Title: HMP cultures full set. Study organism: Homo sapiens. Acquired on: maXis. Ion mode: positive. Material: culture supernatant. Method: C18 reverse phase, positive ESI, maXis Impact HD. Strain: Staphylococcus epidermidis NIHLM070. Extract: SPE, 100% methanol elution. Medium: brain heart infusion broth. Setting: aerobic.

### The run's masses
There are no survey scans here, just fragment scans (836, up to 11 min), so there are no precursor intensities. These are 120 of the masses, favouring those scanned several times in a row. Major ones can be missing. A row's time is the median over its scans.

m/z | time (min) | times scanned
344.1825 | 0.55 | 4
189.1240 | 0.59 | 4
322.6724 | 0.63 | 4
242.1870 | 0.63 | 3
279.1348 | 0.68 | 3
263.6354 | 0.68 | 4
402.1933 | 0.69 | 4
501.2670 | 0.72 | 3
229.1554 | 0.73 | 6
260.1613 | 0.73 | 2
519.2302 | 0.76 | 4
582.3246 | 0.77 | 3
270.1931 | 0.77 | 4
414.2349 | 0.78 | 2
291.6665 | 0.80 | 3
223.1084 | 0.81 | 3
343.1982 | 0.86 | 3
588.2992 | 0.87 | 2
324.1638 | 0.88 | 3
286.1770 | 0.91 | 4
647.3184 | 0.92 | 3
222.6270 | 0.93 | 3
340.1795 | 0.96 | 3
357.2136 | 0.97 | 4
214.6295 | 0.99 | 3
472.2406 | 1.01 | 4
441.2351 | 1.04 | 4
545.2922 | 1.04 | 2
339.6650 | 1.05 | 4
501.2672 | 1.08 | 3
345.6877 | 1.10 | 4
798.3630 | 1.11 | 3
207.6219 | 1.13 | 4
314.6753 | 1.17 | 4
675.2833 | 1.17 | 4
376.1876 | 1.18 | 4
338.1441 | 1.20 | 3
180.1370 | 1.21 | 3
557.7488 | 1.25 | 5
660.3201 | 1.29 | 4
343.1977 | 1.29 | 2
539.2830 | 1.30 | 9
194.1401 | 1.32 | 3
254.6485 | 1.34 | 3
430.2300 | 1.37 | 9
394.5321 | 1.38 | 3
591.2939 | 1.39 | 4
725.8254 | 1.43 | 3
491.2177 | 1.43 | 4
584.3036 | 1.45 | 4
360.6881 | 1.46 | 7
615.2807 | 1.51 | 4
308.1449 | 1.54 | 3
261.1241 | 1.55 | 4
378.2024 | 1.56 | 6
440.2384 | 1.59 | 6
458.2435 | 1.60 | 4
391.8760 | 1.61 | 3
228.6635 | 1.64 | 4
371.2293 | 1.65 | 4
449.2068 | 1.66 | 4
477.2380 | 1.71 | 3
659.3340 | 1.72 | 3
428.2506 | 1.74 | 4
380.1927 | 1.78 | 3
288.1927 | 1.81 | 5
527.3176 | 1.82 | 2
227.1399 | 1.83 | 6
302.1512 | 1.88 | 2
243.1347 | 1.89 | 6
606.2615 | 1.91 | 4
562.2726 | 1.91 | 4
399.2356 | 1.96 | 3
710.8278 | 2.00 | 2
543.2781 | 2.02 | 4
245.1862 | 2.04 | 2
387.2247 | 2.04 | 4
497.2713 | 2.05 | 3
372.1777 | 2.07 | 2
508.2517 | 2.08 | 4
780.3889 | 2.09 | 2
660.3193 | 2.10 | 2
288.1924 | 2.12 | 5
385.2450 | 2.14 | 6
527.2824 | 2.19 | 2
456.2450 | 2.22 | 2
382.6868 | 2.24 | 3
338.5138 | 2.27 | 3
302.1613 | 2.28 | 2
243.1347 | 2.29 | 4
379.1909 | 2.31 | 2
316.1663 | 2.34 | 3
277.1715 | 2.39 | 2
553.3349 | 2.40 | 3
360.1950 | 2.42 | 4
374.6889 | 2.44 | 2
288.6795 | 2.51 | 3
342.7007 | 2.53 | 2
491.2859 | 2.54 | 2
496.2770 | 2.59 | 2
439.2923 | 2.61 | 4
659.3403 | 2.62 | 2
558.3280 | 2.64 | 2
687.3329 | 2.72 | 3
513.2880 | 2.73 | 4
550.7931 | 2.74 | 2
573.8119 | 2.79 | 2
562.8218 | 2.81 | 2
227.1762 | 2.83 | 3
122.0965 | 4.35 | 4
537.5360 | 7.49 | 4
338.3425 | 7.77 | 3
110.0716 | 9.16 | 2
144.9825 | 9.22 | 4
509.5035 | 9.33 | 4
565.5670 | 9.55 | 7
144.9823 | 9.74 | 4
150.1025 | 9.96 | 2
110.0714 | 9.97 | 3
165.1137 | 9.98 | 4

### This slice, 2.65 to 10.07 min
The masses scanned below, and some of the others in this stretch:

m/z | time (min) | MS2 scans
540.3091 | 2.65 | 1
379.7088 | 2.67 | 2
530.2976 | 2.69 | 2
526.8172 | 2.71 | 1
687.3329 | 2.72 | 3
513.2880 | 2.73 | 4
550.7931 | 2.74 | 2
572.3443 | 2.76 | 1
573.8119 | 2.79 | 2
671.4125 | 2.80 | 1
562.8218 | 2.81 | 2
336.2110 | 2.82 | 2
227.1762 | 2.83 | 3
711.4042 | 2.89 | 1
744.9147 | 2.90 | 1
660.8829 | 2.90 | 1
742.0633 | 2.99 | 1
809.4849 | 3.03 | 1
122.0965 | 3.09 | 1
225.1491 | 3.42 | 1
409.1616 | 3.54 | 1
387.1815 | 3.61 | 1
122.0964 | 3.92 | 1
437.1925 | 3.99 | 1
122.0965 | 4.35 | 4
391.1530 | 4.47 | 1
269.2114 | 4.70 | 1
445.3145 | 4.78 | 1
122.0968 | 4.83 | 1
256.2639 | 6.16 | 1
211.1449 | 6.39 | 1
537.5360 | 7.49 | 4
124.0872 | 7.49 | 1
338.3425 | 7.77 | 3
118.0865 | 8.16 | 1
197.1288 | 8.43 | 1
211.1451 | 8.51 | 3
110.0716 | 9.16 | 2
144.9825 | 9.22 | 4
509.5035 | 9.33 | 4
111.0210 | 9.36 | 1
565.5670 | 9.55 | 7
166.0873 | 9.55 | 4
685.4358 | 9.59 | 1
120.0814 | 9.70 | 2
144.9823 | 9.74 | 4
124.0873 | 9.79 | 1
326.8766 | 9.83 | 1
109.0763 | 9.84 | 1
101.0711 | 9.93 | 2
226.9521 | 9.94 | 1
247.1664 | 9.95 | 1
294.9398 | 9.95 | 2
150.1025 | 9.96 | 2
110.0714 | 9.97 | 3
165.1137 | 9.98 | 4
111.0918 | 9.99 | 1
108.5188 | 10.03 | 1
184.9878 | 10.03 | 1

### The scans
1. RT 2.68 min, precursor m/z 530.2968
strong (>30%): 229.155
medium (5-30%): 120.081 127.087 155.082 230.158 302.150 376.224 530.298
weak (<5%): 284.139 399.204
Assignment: Ion C27H40N5O6+, likely [M+H]+ of C27H39N5O6; structure open. Confidence 0.99. Likely class: Polypeptides.
Peak assignments:
- 530.298 precursor
- 376.224 C20H30N3O4+ loss of C7H10N2O2
- 302.150 C16H20N3O3+
- 229.155 C11H21N2O3+
- 155.082 C7H11N2O2+
- 127.087 C6H11N2O+
- 120.081 C8H10N+
Candidates for C27H39N5O6 [M+H]+, with the chance of each:
- CCC(C)C(NC(=O)C1CCCN1C(=O)C(Cc1ccccc1)NC(=O)C1CCCN1C(=O)CN)C(=O)O: 0.49
- CC(C)CC(NC(=O)C1CCCN1C(=O)C(Cc1ccccc1)NC(=O)C1CCCN1C(=O)CN)C(=O)O: 0.21
- something else: 0.30

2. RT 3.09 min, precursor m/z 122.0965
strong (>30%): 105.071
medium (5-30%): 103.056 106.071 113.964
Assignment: Ion formula C8H12N+; adduct and structure open. Confidence 1.00. Likely class: Benzene and substituted derivatives.
Peak assignments:
- 105.071 C8H9+ loss of NH3

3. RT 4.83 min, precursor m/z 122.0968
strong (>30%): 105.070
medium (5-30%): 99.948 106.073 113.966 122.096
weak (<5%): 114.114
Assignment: Ion formula C8H12N+; adduct and structure open. Confidence 1.00. Likely class: Benzene and substituted derivatives.
Peak assignments:
- 122.096 precursor
- 105.070 C8H9+ loss of NH3

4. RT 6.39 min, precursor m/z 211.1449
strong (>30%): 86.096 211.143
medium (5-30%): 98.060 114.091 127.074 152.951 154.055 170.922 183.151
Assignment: Ion C11H19N2O2+, likely [M+H]+ of C11H18N2O2; structure open. Confidence 0.95. Likely class: Carboxylic acids and derivatives.
Peak assignments:
- 211.143 precursor
- 183.151 C10H19N2O+ loss of CO
- 127.074 C7H11O2+ loss of C4H8N2
- 114.091 C6H12NO+ loss of C5H7NO
- 98.060 C5H8NO+ loss of C6H11NO
- 86.096 C5H12N+ loss of C6H7NO2
Candidates for C11H18N2O2 [M+H]+, with the chance of each:
- Cyclo(proline-leucine), CC(C)CC1NC(=O)C2CCCN2C1=O: 0.34
- CCCCC1NC(=O)C2CCCN2C1=O: 0.06
- something else: 0.60

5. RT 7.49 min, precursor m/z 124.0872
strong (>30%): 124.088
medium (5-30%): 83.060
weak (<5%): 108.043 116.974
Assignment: Ion formula C6H10N3+; adduct and structure open. Confidence 0.99.
Peak assignments:
- 124.088 precursor
- 83.060 C4H7N2+ loss of C2H3N

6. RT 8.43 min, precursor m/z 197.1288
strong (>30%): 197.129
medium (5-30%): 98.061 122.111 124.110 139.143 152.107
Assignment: Ion C10H17N2O2+, likely [M+H]+ of C10H16N2O2; structure open. Confidence 0.92.
Peak assignments:
- 197.129 precursor
- 152.107 C9H14NO+ loss of CH3NO
- 98.061 C5H8NO+ loss of C5H9NO
Candidates for C10H16N2O2 [M+H]+, with the chance of each:
- Akodionine, CC(C)C1NC(=O)N2C(=O)CCCC12: 0.06
- CC1CC(N2CCC(C)C2=O)NC1=O (in silico): 0.04
- something else: 0.90

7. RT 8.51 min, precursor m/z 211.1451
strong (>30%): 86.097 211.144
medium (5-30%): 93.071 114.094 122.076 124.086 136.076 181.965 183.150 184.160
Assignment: Ion C11H19N2O2+, likely [M+H]+ of C11H18N2O2; structure open. Confidence 0.91. Likely class: Carboxylic acids and derivatives.
Peak assignments:
- 211.144 precursor
- 183.150 C10H19N2O+ loss of CO
- 136.076 C8H10NO+ loss of C3H9NO
- 93.071 C7H9+ loss of C4H10N2O2
- 86.097 C5H12N+ loss of C6H7NO2
Candidates for C11H18N2O2 [M+H]+, with the chance of each:
- Cyclo(proline-leucine), CC(C)CC1NC(=O)C2CCCN2C1=O: 0.34
- CCCCC1NC(=O)C2CCCN2C1=O: 0.03
- something else: 0.63

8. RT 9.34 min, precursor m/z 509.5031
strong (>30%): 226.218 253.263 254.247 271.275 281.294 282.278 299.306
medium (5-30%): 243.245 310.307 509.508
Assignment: Ion C32H65N2O2+, likely [M+H]+ of C32H64N2O2; structure open. Confidence 0.90. Likely class: Fatty Acyls.
Peak assignments:
- 509.508 precursor
- 299.306 C18H39N2O+
- 282.278 C18H36NO+
- 281.294 C18H37N2+
- 271.275 C16H35N2O+
- 254.247 C16H32NO+
- 253.263 C16H33N2+
- 243.245 C14H31N2O+
- 226.218 C14H28NO+
Candidates for C32H64N2O2 [M+H]+, with the chance of each:
- N-[2-(tetradecanoylamino)ethyl]hexadecanamide, CCCCCCCCCCCCCCCC(=O)NCCNC(=O)CCCCCCCCCCCCC: 0.50
- something else: 0.50

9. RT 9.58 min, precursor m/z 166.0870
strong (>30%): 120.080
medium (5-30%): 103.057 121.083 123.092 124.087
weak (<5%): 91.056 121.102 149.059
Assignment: Ion formula C9H12NO2+; adduct and structure open. Confidence 0.99.
Peak assignments:
- 120.080 C8H10N+ loss of CH2O2

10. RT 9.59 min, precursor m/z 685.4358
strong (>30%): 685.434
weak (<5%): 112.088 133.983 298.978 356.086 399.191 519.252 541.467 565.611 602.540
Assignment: Best ion formula, uncertain: C42H63NaO4P+. A better scan would help confirm this.

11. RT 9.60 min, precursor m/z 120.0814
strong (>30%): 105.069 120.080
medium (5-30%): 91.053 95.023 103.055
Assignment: Ion formula C8H10N+; adduct and structure open.

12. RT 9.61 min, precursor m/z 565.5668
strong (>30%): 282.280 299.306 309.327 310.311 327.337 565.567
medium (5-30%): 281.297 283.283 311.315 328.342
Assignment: Likely N-[2-(hexadecanoylamino)ethyl]octadecanamide, CCCCCCCCCCCCCCCCCC(=O)NCCNC(=O)CCCCCCCCCCCCCCC or a close isomer (C36H72N2O2, [M+H]+). Confidence 0.73. Likely class: Fatty Acyls.
Peak assignments:
- 565.567 precursor
- 327.337 C20H43N2O+
- 310.311 C20H40NO+
- 309.327 C20H41N2+
- 299.306 C18H39N2O+
- 282.280 C18H36NO+
- 281.297 C18H37N2+

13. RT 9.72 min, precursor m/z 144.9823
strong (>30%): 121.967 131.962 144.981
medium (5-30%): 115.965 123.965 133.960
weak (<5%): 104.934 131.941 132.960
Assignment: Likely inorganic or metal-containing ion. Confidence 0.80.

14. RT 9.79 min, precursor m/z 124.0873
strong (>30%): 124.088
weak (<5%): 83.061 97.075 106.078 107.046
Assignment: Ion formula C6H10N3+; adduct and structure open. A better scan would help confirm this. Confidence 0.96.
Peak assignments:
- 124.088 precursor
- 83.061 C4H7N2+ loss of C2H3N

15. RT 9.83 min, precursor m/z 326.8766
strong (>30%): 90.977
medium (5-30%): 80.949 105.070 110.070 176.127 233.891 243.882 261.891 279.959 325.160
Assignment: Reads as salt cluster ion (C2H4O4Cl2F3Na3K+). A better scan would help confirm this. Confidence 0.94.

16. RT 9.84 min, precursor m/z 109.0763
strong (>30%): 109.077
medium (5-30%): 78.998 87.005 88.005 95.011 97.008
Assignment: Best ion formula, uncertain: C6H9N2+. A better scan would help confirm this.

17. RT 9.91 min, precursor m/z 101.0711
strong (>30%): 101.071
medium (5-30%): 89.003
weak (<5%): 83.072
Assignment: Best ion formula, uncertain: C4H9N2O+. A better scan would help confirm this.

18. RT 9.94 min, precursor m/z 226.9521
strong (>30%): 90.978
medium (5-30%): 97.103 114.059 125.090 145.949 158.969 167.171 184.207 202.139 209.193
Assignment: Likely salt cluster ion. Confidence 0.97.

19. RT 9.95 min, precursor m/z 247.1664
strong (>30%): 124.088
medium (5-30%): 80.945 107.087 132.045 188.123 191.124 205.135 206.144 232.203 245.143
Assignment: Best ion formula, uncertain: C12H19N6+. A better scan would help confirm this. Confidence 0.90.
Peak assignments:
- 124.088 C6H10N3+ loss of C6H9N3

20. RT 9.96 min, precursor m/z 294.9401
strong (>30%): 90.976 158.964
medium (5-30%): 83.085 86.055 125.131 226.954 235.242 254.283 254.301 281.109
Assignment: Small ions: 83.085 C6H11+. No confident formula. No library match.

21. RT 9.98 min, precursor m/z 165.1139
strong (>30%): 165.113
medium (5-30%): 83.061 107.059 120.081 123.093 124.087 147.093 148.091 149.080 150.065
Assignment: Ion formula C8H13N4+; adduct and structure open. A better scan would help confirm this.

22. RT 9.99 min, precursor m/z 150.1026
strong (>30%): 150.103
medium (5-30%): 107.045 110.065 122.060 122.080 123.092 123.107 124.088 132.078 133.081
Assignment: Best ion formula, uncertain: C8H12N3+. A better scan would help confirm this.

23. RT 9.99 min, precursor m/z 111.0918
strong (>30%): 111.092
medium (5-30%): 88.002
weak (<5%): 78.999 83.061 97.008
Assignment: Best ion formula, uncertain: C6H11N2+. A better scan would help confirm this.

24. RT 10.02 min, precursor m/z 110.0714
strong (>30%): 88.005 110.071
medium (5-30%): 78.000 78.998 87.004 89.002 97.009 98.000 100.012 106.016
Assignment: Ion C5H8N3+, likely [M+H]+ of C5H7N3; structure open.

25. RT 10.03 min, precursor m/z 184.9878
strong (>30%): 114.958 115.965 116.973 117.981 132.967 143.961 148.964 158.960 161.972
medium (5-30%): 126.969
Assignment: Likely inorganic or metal-containing ion. Confidence 0.80.

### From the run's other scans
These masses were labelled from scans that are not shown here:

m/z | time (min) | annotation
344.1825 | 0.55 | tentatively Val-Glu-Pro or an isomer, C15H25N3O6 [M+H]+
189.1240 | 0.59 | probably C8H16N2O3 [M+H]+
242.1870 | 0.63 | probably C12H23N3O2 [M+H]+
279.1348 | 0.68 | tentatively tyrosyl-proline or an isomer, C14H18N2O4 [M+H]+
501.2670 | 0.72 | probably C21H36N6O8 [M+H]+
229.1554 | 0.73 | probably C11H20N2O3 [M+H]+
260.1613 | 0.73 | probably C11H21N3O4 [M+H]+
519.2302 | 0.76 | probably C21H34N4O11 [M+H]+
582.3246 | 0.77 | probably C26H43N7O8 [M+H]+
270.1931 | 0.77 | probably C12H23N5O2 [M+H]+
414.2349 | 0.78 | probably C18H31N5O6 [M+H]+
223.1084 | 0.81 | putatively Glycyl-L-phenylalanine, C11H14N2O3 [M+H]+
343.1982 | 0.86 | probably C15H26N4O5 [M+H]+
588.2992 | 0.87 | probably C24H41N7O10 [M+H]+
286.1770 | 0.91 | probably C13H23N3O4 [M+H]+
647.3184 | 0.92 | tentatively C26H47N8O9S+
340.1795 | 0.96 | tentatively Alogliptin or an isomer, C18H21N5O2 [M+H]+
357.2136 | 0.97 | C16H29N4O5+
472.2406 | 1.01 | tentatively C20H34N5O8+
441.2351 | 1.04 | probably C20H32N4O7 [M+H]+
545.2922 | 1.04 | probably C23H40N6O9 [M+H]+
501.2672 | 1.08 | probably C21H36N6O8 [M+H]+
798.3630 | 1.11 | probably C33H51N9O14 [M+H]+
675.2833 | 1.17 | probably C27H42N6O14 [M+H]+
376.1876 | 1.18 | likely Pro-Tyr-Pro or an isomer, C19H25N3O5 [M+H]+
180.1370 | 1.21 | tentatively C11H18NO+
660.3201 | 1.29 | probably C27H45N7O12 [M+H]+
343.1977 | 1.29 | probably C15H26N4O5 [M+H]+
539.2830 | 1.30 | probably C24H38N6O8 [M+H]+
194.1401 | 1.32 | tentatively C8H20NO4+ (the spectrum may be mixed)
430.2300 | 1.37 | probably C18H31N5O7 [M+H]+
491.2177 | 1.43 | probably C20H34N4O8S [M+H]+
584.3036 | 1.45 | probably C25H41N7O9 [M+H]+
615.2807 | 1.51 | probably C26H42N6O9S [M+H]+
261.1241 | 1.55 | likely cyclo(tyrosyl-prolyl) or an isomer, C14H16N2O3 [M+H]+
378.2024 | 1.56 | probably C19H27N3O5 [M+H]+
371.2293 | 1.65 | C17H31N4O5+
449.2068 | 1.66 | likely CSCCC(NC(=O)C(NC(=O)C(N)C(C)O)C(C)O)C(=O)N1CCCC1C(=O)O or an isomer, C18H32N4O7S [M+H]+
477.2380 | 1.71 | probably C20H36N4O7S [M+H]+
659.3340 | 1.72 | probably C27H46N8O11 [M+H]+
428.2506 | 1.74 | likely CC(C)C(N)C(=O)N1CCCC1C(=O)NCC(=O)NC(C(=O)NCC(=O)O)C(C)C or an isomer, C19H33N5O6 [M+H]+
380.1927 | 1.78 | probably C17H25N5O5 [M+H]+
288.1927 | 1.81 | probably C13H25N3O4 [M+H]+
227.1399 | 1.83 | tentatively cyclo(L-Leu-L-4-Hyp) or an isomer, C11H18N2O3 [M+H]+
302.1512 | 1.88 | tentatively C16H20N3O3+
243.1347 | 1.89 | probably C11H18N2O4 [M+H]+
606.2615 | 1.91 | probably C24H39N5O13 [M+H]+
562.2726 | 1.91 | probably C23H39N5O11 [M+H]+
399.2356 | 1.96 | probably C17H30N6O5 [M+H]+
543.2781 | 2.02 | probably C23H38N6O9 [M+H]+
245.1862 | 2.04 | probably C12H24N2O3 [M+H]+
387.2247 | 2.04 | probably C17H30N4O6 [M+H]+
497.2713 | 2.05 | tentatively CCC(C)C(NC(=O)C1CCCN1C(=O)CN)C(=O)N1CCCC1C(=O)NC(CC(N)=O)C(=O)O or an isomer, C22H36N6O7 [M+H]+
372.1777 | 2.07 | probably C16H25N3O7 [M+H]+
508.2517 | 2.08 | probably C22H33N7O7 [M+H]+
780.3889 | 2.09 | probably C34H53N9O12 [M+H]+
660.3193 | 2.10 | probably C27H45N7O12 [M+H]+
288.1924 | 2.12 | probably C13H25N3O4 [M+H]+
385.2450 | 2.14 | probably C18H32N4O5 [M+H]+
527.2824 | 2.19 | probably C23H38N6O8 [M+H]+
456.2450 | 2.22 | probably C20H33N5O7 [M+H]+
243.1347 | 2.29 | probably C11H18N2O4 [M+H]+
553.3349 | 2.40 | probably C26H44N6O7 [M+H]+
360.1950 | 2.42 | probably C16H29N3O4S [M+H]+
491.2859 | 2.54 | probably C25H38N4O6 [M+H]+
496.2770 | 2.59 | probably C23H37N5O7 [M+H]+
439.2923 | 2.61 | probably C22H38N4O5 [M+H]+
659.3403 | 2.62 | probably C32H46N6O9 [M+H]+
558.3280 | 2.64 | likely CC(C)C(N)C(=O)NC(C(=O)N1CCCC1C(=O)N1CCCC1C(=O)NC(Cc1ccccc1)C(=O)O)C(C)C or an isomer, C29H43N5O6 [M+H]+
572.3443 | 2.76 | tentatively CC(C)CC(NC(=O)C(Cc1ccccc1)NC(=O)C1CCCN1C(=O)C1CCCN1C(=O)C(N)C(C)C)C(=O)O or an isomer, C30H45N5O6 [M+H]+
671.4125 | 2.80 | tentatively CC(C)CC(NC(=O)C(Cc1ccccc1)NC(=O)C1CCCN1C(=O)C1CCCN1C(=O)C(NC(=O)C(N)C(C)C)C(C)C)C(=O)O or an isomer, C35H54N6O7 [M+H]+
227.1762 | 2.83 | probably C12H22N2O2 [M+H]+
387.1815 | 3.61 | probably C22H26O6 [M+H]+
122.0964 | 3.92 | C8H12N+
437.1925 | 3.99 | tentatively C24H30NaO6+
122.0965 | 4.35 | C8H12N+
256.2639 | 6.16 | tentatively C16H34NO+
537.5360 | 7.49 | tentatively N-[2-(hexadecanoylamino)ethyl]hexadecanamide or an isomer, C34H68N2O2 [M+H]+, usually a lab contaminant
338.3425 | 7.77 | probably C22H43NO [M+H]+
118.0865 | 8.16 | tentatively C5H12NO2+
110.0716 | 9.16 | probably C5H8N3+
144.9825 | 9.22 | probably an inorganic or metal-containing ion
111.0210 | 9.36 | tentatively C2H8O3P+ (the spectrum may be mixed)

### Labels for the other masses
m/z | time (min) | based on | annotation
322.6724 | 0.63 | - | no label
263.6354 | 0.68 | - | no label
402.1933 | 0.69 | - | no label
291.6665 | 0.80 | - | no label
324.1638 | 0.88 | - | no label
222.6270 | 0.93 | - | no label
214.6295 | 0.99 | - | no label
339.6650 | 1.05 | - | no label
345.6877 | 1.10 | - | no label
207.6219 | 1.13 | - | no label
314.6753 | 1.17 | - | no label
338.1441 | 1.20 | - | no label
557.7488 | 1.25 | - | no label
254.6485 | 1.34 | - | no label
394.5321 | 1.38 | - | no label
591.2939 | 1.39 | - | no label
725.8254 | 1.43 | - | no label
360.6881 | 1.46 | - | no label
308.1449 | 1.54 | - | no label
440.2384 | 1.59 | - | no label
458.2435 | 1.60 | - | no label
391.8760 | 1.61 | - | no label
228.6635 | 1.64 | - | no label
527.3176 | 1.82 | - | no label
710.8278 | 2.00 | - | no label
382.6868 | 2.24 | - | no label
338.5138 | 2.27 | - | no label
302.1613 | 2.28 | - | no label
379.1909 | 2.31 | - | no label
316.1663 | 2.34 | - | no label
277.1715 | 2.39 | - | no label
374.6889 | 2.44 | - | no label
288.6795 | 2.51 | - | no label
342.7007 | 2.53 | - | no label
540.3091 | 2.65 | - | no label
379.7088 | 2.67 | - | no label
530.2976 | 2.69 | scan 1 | probably C27H39N5O6 [M+H]+
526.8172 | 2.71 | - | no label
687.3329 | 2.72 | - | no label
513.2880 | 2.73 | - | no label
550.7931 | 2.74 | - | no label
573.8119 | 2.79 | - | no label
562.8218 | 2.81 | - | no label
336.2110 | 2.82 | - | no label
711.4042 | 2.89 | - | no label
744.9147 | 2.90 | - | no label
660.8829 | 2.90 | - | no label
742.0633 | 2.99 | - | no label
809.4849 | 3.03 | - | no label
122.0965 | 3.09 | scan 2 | C8H12N+
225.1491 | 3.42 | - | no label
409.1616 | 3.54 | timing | probably [M+Na]+ of the molecule that gives 387.1815 (C22H26O6)
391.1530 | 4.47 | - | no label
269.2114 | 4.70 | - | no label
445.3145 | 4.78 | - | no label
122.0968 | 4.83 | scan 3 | C8H12N+
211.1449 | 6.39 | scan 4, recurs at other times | probably C11H18N2O2 [M+H]+ (perhaps background, or a peak's tail)
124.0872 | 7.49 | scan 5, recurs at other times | C6H10N3+ (perhaps background, or a peak's tail)
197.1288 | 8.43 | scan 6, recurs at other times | probably C10H16N2O2 [M+H]+ (perhaps background, or a peak's tail)
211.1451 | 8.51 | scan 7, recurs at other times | probably C11H18N2O2 [M+H]+ (perhaps background, or a peak's tail)
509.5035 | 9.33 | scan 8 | probably C32H64N2O2 [M+H]+
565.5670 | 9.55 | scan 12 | likely N-[2-(hexadecanoylamino)ethyl]octadecanamide or an isomer, C36H72N2O2 [M+H]+, usually a lab contaminant
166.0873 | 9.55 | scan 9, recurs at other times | C9H12NO2+ (perhaps background, or a peak's tail)
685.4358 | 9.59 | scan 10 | tentatively C42H63NaO4P+
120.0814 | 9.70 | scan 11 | probably C8H10N+
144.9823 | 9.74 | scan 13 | probably an inorganic or metal-containing ion
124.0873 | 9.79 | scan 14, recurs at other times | probably C6H10N3+ (perhaps background, or a peak's tail)
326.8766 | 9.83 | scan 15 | probably a salt cluster ion
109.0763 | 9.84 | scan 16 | tentatively C6H9N2+
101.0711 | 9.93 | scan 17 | tentatively C4H9N2O+
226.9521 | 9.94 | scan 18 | probably a salt cluster ion
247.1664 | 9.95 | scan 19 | tentatively C12H19N6+
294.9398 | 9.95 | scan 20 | no label
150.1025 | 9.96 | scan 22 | tentatively C8H12N3+
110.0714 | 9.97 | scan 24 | probably C5H7N3 [M+H]+
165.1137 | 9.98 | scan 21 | probably C8H13N4+
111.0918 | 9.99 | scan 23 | tentatively C6H11N2+
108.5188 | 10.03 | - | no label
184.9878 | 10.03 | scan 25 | probably an inorganic or metal-containing ion

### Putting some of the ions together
- At 3.61 min, 2 masses probably come from one molecule, C22H26O6: 387.1815 [M+H]+ and 409.1616 [M+Na]+.